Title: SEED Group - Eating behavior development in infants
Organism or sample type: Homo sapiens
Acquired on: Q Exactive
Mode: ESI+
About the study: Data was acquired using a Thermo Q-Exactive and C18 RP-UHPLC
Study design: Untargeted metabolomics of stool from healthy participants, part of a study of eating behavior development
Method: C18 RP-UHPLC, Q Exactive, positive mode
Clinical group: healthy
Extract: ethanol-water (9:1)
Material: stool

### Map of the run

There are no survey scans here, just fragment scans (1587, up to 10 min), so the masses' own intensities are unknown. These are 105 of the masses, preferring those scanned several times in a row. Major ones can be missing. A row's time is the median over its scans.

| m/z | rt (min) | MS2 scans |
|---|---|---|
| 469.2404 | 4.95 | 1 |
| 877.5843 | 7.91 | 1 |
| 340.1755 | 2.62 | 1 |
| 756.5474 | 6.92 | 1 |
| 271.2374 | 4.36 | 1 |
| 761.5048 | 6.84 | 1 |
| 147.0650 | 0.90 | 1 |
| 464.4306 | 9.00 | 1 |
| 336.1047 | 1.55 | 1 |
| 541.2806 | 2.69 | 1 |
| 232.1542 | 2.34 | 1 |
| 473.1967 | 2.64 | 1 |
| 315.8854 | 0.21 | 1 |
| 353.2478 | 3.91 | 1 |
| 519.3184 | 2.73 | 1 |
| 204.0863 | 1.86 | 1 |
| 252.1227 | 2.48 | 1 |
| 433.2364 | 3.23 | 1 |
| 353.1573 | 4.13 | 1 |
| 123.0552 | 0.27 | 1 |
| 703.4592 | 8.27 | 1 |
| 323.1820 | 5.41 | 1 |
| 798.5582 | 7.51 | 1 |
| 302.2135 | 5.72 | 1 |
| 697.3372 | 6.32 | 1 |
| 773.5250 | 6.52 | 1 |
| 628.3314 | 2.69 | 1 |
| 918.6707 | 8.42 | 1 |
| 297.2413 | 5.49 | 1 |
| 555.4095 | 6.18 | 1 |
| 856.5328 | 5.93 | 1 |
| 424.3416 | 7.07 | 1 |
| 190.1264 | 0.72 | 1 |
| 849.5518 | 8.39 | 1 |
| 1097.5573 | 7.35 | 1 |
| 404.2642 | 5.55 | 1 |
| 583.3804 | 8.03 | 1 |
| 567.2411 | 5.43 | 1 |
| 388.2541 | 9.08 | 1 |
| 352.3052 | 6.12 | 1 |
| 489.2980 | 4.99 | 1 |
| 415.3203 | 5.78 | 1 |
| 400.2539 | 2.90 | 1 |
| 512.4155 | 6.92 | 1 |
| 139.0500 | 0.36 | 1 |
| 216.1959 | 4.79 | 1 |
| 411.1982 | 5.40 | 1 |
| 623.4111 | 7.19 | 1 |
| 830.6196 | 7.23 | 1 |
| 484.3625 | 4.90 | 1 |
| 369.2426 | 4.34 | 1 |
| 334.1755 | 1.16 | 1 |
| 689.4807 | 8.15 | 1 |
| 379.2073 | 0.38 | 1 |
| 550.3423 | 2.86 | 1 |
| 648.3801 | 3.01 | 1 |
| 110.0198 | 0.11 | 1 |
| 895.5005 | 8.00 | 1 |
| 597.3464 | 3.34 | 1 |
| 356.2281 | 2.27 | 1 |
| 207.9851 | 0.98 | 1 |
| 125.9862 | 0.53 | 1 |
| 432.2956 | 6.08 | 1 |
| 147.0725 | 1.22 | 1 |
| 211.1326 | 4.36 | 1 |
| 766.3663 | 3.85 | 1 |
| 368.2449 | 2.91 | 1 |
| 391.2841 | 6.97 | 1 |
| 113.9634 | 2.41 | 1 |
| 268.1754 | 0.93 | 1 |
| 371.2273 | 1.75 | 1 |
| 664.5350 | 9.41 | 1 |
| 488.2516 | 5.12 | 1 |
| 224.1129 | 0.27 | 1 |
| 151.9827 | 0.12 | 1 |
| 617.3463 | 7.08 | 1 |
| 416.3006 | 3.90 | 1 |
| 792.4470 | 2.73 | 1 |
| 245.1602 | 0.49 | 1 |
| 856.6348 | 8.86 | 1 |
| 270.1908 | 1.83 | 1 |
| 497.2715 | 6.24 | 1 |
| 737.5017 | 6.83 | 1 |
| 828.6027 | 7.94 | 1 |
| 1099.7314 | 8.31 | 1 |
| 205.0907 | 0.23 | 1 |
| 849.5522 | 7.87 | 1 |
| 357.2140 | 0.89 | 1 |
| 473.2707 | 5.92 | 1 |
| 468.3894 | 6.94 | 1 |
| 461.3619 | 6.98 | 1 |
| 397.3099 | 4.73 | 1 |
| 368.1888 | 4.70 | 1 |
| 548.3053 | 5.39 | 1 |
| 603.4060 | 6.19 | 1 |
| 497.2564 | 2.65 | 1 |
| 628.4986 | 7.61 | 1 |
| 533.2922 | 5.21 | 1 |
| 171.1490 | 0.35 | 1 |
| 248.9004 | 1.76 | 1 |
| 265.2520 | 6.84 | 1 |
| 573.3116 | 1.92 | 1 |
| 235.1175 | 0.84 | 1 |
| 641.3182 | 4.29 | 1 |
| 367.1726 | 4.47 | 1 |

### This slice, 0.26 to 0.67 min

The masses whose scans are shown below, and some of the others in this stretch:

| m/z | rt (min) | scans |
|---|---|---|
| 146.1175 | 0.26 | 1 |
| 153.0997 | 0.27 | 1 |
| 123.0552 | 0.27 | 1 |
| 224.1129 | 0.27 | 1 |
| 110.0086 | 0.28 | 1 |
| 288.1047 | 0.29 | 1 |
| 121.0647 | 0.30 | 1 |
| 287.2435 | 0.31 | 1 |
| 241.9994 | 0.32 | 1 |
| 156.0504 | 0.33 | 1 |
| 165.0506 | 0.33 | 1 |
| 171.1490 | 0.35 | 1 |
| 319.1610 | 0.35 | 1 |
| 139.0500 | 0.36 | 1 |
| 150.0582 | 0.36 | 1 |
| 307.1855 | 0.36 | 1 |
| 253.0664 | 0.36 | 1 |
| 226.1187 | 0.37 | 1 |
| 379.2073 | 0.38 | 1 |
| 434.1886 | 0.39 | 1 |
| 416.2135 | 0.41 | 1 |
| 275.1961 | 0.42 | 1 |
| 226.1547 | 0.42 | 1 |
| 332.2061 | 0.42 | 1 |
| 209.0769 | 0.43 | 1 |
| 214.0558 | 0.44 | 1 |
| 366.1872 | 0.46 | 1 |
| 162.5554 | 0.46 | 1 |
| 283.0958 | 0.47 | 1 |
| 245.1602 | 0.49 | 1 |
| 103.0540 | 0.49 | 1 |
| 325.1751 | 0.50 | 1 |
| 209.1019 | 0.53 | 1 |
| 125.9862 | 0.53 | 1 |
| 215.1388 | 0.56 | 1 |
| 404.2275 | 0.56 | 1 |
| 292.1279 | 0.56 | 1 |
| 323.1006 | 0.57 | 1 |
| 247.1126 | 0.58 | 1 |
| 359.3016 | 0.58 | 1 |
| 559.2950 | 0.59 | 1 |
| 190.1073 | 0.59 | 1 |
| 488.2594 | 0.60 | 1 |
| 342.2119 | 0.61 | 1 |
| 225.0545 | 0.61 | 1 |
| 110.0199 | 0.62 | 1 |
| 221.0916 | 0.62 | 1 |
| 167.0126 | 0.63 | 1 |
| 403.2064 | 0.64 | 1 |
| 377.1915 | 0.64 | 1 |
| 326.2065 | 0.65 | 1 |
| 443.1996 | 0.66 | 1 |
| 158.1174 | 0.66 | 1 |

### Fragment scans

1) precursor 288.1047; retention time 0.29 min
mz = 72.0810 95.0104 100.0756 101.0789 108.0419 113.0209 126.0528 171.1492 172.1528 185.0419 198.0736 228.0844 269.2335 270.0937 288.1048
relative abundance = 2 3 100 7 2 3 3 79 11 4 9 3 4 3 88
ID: Ion C10H19NNaO7+, likely [M+Na]+ of C10H19NO7; structure open. Confidence 0.95.
Peaks: 288.1048 C10H19NNaO7+ (precursor); 198.0736 C7H13NNaO4+ loss of C3H6O3; 100.0756 C5H10NO+ loss of C5H9NaO6

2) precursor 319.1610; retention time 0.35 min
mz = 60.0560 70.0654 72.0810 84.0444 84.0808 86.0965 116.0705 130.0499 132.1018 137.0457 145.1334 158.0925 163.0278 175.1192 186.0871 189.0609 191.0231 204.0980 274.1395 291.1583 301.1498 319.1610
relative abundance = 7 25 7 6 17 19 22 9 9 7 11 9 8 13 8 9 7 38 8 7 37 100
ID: Ion C12H23N4O6+, likely [M+H]+ of C12H22N4O6; structure open. Confidence 0.94.
Candidates for C12H22N4O6 [M+H]+, with the chance of each: Imidazolone A, NC(CCCN=C1NC(=O)C(CC(O)C(O)CO)N1)C(=O)O (0.18); N=C(NCCCC(N)C(=O)O)NC(CCCC(=O)O)C(=O)O (0.16); CC1(O)NC(=NCCCC(N)C(=O)O)NC(C)(C(=O)O)C1O (0.07); NC1=NC(CC(O)C(O)CO)C(=O)N1CCCC(N)C(=O)O (0.06); N=C1NC(=O)C(CC(O)C(O)CO)N1CCCC(N)C(=O)O (0.06); not listed (0.47)
Peaks: 319.1610 C12H23N4O6+ (precursor); 301.1498 C12H21N4O5+ loss of H2O; 274.1395 C11H20N3O5+ loss of CH3NO; 204.0980 C7H14N3O4+ loss of C5H9NO2; 189.0609 C5H9N4O4+ loss of C7H14O2; 186.0871 C7H12N3O3+ loss of C5H11NO3; 175.1192 C6H15N4O2+ loss of C6H8O4; 158.0925 C6H12N3O2+ loss of C6H11NO4; 145.1334 C7H17N2O+ loss of C5H6N2O5; 137.0457 C5H5N4O+; 132.1018 C6H14NO2+ loss of C6H9N3O4; 130.0499 C5H8NO3+ loss of C7H15N3O3; 116.0705 C5H10NO2+; 86.0965 C5H12N+; 84.0808 C5H10N+; 84.0444 C4H6NO+; 72.0810 C4H10N+; 70.0654 C4H8N+

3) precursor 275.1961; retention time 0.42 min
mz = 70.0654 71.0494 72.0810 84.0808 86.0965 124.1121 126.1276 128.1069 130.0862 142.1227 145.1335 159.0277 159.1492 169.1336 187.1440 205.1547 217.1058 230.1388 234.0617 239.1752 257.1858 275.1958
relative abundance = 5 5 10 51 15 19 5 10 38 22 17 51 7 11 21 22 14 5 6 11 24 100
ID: Ion C13H27N2O4+, likely [M+H]+ of C13H26N2O4; structure open. Confidence 0.94. Class: Carboxylic acids and derivatives.
Peaks: 275.1958 C13H27N2O4+ (precursor); 257.1858 C13H25N2O3+ loss of H2O; 239.1752 C13H23N2O2+ loss of 2 H2O; 230.1388 C11H20NO4+ loss of C2H7N; 205.1547 C9H21N2O3+ loss of C4H6O; 187.1440 C9H19N2O2+ loss of C4H8O2; 169.1336 C9H17N2O+ loss of C4H10O3; 159.1492 C8H19N2O+ loss of C5H8O3; 145.1335 C7H17N2O+ loss of C6H10O3; 142.1227 C8H16NO+ loss of C5H11NO3; 130.0862 C6H12NO2+ loss of C7H15NO2; 128.1069 C7H14NO+ loss of C6H13NO3; 126.1276 C8H16N+ loss of C5H11NO4; 124.1121 C8H14N+ loss of C5H13NO4; 86.0965 C5H12N+ loss of C8H15NO4; 84.0808 C5H10N+ loss of C8H17NO4; 72.0810 C4H10N+; 71.0494 C4H7O+; 70.0654 C4H8N+

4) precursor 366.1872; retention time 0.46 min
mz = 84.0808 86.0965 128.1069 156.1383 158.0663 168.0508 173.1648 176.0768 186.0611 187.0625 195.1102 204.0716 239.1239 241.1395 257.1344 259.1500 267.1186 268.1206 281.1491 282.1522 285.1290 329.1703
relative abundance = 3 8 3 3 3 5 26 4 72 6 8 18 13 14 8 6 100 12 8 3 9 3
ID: By mass alone: 173.1648 C9H21N2O+, 86.0965 C5H12N+. Formula: undetermined. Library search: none.

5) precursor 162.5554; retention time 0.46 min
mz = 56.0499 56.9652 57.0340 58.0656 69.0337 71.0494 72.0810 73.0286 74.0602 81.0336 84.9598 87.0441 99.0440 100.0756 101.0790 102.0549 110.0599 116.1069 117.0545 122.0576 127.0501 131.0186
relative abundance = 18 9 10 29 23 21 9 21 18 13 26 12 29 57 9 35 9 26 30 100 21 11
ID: Formula: undetermined. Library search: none.

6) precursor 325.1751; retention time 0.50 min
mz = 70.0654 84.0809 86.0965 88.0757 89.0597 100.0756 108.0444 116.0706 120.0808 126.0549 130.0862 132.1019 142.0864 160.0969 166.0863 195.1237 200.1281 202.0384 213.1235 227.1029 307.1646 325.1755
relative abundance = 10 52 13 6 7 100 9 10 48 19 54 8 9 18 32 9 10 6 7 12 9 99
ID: Ion formula probably C16H25N2O5+. Confidence 0.53.
Peaks: 325.1755 C16H25N2O5+ (precursor); 307.1646 C16H23N2O4+ loss of H2O; 227.1029 C10H15N2O4+ loss of C6H10O; 213.1235 C10H17N2O3+ loss of C6H8O2; 200.1281 C10H18NO3+ loss of C6H7NO2; 166.0863 C9H12NO2+ loss of C7H13NO3; 160.0969 C7H14NO3+ loss of C9H11NO2; 142.0864 C7H12NO2+ loss of C9H13NO3; 132.1019 C6H14NO2+ loss of C10H11NO3; 130.0862 C6H12NO2+ loss of C10H13NO3; 126.0549 C6H8NO2+ loss of C10H17NO3; 120.0808 C8H10N+; 116.0706 C5H10NO2+; 108.0444 C6H6NO+; 100.0756 C5H10NO+; 89.0597 C4H9O2+; 88.0757 C4H10NO+; 86.0965 C5H12N+; 84.0809 C5H10N+; 70.0654 C4H8N+

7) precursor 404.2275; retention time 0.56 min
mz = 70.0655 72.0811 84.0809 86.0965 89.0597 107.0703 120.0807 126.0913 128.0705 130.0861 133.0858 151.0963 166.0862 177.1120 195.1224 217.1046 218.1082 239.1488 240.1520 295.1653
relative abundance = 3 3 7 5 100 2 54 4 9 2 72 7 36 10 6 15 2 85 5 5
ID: Formula candidates: C19H34NO8+, score 0.76. Under C19H34NO8+: assigned ions: 239.1488 C10H23O6+, 195.1224 C8H19O5+, 177.1120 C8H17O4+, 166.0862 C9H12NO2+, 151.0963 C6H15O4+, 89.0597 C4H9O2+. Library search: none.

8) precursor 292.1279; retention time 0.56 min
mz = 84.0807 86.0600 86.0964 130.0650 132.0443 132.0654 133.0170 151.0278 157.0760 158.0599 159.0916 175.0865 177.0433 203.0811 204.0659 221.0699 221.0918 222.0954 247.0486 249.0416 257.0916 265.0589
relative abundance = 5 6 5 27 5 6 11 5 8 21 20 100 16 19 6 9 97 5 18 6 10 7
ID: Likely calcium adduct ion: CaC8H25N2O5Na+. Confidence 0.53.

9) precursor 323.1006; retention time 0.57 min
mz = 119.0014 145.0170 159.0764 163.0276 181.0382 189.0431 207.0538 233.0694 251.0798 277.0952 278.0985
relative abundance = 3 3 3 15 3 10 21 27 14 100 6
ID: Reads as metal adduct ion. Confidence 0.51.

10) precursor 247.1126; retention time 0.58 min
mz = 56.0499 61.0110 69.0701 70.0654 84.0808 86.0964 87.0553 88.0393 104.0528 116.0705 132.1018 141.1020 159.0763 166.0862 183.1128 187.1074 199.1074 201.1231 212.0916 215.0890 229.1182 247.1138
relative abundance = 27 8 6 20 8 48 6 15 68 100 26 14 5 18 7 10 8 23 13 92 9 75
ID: By mass alone: 159.0763 C6H11N2O3+, 132.1018 C6H14NO2+, 116.0705 C5H10NO2+, 88.0393 C3H6NO2+, 87.0553 C3H7N2O+, 86.0964 C5H12N+, 84.0808 C5H10N+, 70.0654 C4H8N+, 69.0701 C5H9+, 56.0499 C3H6N+. Commonly read as 86.0964 (leucine or isoleucine immonium), 70.0654 (proline immonium), though other structures fit. Formula: undetermined. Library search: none.

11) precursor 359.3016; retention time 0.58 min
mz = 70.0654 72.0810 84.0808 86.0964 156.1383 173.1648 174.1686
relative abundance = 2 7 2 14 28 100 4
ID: Formula candidates: C18H39N4O3+, score 0.65. Top candidate: [M+H]+ of C18H38N4O3. Under C18H39N4O3+: peaks explained: 173.1648 C9H21N2O+, 156.1383 C9H18NO+, 86.0964 C5H12N+, 72.0810 C4H10N+. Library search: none.

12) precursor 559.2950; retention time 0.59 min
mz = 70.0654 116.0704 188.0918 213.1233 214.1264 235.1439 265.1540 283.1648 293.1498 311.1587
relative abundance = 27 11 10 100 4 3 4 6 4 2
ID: By mass alone: 116.0704 C5H10NO2+, 70.0654 C4H8N+. Commonly read as 70.0654 (proline immonium), though other structures fit. Formula: undetermined. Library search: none.

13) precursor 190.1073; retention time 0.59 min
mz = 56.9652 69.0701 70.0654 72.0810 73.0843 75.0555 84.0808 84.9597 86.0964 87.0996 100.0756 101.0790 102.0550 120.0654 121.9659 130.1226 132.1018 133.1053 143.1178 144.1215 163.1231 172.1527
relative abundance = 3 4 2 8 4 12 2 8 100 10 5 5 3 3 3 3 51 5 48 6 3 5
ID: The ion is C8H16NO4+. Confidence 0.97. Class: Carboxylic acids and derivatives. A better scan would help confirm this.
Peaks: 132.1018 C6H14NO2+ loss of C2H2O2; 100.0756 C5H10NO+ loss of C3H6O3; 86.0964 C5H12N+ loss of C3H4O4; 72.0810 C4H10N+ loss of C4H6O4

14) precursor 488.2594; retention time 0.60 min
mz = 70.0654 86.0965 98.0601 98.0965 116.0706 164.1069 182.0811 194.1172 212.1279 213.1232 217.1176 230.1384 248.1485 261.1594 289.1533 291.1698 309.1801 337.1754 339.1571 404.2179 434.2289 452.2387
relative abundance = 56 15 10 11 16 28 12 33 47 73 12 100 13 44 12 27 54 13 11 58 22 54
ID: Ion C22H38N3O9+, likely [M+H]+ of C22H37N3O9; structure open. Confidence 0.83.
Candidates for C22H37N3O9 [M+H]+, with the chance of each: CC(C)CC(NCC(=O)C(O)C(O)C(O)CO)C(=O)N1CCCC1C(=O)N1CCCC1C(=O)O (in silico) (0.09); CCC(C)C(NCC(=O)C(O)C(O)C(O)CO)C(=O)N1CCCC1C(=O)N1CCCC1C(=O)O (in silico) (0.05); not listed (0.86)
Peaks: 452.2387 C22H34N3O7+ loss of 2 H2O; 434.2289 C22H32N3O6+ loss of 3 H2O; 404.2179 C21H30N3O5+; 339.1571 C19H21N3O3+•; 337.1754 C17H25N2O5+ loss of C5H13NO4; 309.1801 C16H25N2O4+ loss of C6H13NO5; 291.1698 C16H23N2O3+ loss of C6H15NO6; 261.1594 C15H21N2O2+; 248.1485 C11H22NO5+; 230.1384 C11H20NO4+; 217.1176 C9H17N2O4+; 213.1232 C10H17N2O3+; 212.1279 C11H18NO3+; 194.1172 C11H16NO2+; 182.0811 C9H12NO3+; 164.1069 C10H14NO+; 116.0706 C5H10NO2+; 98.0965 C6H12N+; 98.0601 C5H8NO+; 86.0965 C5H12N+; 70.0654 C4H8N+

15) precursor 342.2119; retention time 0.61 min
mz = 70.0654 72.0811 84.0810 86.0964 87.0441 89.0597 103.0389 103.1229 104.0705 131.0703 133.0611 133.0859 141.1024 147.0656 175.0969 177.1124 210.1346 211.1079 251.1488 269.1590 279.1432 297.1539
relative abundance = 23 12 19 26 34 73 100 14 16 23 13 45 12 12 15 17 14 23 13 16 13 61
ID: Ion formula probably C14H32NO8+. A better scan would help confirm this. Confidence 0.75.
Peaks: 297.1539 C12H25O8+ loss of C2H7N; 279.1432 C12H23O7+; 269.1590 C11H25O7+ loss of C3H7NO; 251.1488 C11H23O6+ loss of C3H9NO2; 210.1346 C8H20NO5+ loss of C6H12O3; 177.1124 C8H17O4+ loss of C6H15NO4; 175.0969 C8H15O4+; 147.0656 C6H11O4+; 131.0703 C6H11O3+; 103.0389 C4H7O3+; 89.0597 C4H9O2+; 87.0441 C4H7O2+

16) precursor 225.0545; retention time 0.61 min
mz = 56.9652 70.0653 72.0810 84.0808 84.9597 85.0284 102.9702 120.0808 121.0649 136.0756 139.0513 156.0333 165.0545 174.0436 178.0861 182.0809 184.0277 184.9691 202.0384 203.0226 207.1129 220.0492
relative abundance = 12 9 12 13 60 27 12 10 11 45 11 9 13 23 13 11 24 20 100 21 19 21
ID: Likely calcium adduct ion: CaC8H13N2O3+. A better scan would help confirm this. Confidence 0.76.

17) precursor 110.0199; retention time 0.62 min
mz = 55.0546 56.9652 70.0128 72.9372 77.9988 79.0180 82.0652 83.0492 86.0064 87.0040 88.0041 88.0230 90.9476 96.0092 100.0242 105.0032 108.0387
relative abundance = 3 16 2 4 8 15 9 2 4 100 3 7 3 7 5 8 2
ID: Reads as inorganic or metal-containing ion. A better scan would help confirm this. Confidence 0.89.

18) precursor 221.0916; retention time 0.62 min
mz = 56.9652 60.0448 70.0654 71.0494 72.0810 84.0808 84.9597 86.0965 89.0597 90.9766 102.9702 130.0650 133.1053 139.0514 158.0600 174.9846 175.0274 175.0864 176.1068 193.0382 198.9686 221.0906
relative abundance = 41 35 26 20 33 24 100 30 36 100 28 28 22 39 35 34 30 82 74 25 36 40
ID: The ion is C11H13N2O3+. A better scan would help confirm this.

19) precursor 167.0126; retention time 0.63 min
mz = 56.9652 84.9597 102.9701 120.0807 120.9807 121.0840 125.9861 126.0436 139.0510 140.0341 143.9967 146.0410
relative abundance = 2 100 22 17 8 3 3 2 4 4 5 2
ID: Likely calcium adduct ion: CaC5H7N2O2+. Confidence 0.86.

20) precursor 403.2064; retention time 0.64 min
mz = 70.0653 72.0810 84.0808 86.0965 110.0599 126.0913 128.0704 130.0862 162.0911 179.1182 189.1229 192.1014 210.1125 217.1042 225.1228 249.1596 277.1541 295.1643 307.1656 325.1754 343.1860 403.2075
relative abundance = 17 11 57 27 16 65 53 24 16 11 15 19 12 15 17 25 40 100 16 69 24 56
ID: Precursor loses C2H4O2 to 343.1860. Formula candidates: C18H31N2O8+, score 0.73. Top candidate: [M+H]+ of C18H30N2O8. Under C18H31N2O8+: peaks explained: 343.1860 C16H27N2O6+, 325.1754 C16H25N2O5+, 307.1656 C16H23N2O4+, 295.1643 C15H23N2O4+, 277.1541 C15H21N2O3+, 249.1596 C14H21N2O2+, 225.1228 C11H17N2O3+, 210.1125 C11H16NO3+, 192.1014 C11H14NO2+, 189.1229 C8H17N2O3+, 179.1182 C10H15N2O+, 162.0911 C10H12NO+, 130.0862 C6H12NO2+, 128.0704 C6H10NO2+, 126.0913 C7H12NO+, 110.0599 C6H8NO+, 86.0965 C5H12N+, 84.0808 C5H10N+, 72.0810 C4H10N+, 70.0653 C4H8N+. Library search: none.

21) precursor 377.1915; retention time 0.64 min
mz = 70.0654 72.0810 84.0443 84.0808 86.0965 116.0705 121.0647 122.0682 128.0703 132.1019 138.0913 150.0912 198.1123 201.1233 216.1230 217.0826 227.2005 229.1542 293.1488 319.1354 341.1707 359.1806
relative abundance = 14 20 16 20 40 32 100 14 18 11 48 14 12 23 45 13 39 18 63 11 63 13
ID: Ion C16H29N2O8+, likely [M+H]+ of C16H28N2O8; structure open. Confidence 0.75.
Peaks: 359.1806 C16H27N2O7+ loss of H2O; 341.1707 C16H25N2O6+ loss of 2 H2O; 293.1488 C15H21N2O4+; 229.1542 C11H21N2O3+ loss of C5H8O5; 227.2005 C14H27O2+ loss of C2H2N2O6; 217.0826 C8H13N2O5+ loss of C8H16O3; 216.1230 C10H18NO4+ loss of C6H11NO4; 201.1233 C9H17N2O3+ loss of C7H12O5; 198.1123 C10H16NO3+ loss of C6H13NO5; 150.0912 C9H12NO+; 138.0913 C8H12NO+; 132.1019 C6H14NO2+; 128.0703 C6H10NO2+; 121.0647 C8H9O+; 116.0705 C5H10NO2+; 86.0965 C5H12N+; 84.0808 C5H10N+; 84.0443 C4H6NO+; 72.0810 C4H10N+; 70.0654 C4H8N+

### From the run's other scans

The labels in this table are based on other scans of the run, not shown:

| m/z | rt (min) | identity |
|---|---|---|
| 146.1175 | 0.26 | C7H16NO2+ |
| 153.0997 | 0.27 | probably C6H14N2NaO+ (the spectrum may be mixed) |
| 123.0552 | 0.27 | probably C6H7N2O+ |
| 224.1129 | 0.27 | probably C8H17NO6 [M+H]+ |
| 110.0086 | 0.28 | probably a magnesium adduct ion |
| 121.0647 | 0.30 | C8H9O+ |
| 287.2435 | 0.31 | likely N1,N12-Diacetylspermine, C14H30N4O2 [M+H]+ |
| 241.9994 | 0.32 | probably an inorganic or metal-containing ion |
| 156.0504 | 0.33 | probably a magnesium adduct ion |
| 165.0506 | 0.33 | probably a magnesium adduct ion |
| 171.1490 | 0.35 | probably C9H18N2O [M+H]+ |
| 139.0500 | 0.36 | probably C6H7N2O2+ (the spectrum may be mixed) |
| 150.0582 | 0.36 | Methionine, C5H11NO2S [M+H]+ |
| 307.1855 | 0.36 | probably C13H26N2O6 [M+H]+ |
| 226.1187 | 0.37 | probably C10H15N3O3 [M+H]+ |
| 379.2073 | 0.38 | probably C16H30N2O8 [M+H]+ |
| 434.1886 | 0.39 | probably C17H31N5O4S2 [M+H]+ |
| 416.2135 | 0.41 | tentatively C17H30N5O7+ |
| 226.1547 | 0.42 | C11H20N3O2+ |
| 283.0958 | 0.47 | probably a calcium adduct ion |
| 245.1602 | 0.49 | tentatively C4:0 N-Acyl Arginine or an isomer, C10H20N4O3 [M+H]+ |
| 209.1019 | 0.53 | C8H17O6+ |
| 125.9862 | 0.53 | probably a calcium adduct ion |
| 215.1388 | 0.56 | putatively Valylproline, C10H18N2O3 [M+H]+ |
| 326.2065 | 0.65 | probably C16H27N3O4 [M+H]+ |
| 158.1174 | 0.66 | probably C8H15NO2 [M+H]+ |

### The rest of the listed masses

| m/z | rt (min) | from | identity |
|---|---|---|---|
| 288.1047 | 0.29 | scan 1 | probably C10H19NO7 [M+Na]+ |
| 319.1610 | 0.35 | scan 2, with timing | probably C12H22N4O6 [M+H]+, though it may just be [M+2Na-H]+ of the molecule that gives 275.1961 (C13H26N2O4) |
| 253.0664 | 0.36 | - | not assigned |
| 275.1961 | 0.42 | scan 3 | probably C13H26N2O4 [M+H]+ |
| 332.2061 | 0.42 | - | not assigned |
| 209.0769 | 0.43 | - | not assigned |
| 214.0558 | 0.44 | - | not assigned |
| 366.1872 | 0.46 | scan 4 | not assigned |
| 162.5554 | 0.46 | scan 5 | not assigned |
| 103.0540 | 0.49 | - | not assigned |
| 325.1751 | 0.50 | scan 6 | tentatively C16H25N2O5+ |
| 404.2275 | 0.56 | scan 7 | not assigned |
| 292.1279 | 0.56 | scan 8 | probably a calcium adduct ion |
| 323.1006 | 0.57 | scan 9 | probably a metal adduct ion |
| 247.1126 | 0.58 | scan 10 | not assigned |
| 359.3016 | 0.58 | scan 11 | not assigned |
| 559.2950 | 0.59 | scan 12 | not assigned |
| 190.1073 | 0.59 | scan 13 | probably C8H16NO4+ |
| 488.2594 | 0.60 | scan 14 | probably C22H37N3O9 [M+H]+ |
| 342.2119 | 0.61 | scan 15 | tentatively C14H32NO8+ |
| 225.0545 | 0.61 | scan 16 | probably a calcium adduct ion |
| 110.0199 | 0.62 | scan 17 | probably an inorganic or metal-containing ion |
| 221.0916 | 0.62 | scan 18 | probably C11H13N2O3+ |
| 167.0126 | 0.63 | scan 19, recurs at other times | probably a calcium adduct ion (perhaps background, or a peak's tail) |
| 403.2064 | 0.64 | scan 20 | not assigned |
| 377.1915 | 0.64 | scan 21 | probably C16H28N2O8 [M+H]+ |
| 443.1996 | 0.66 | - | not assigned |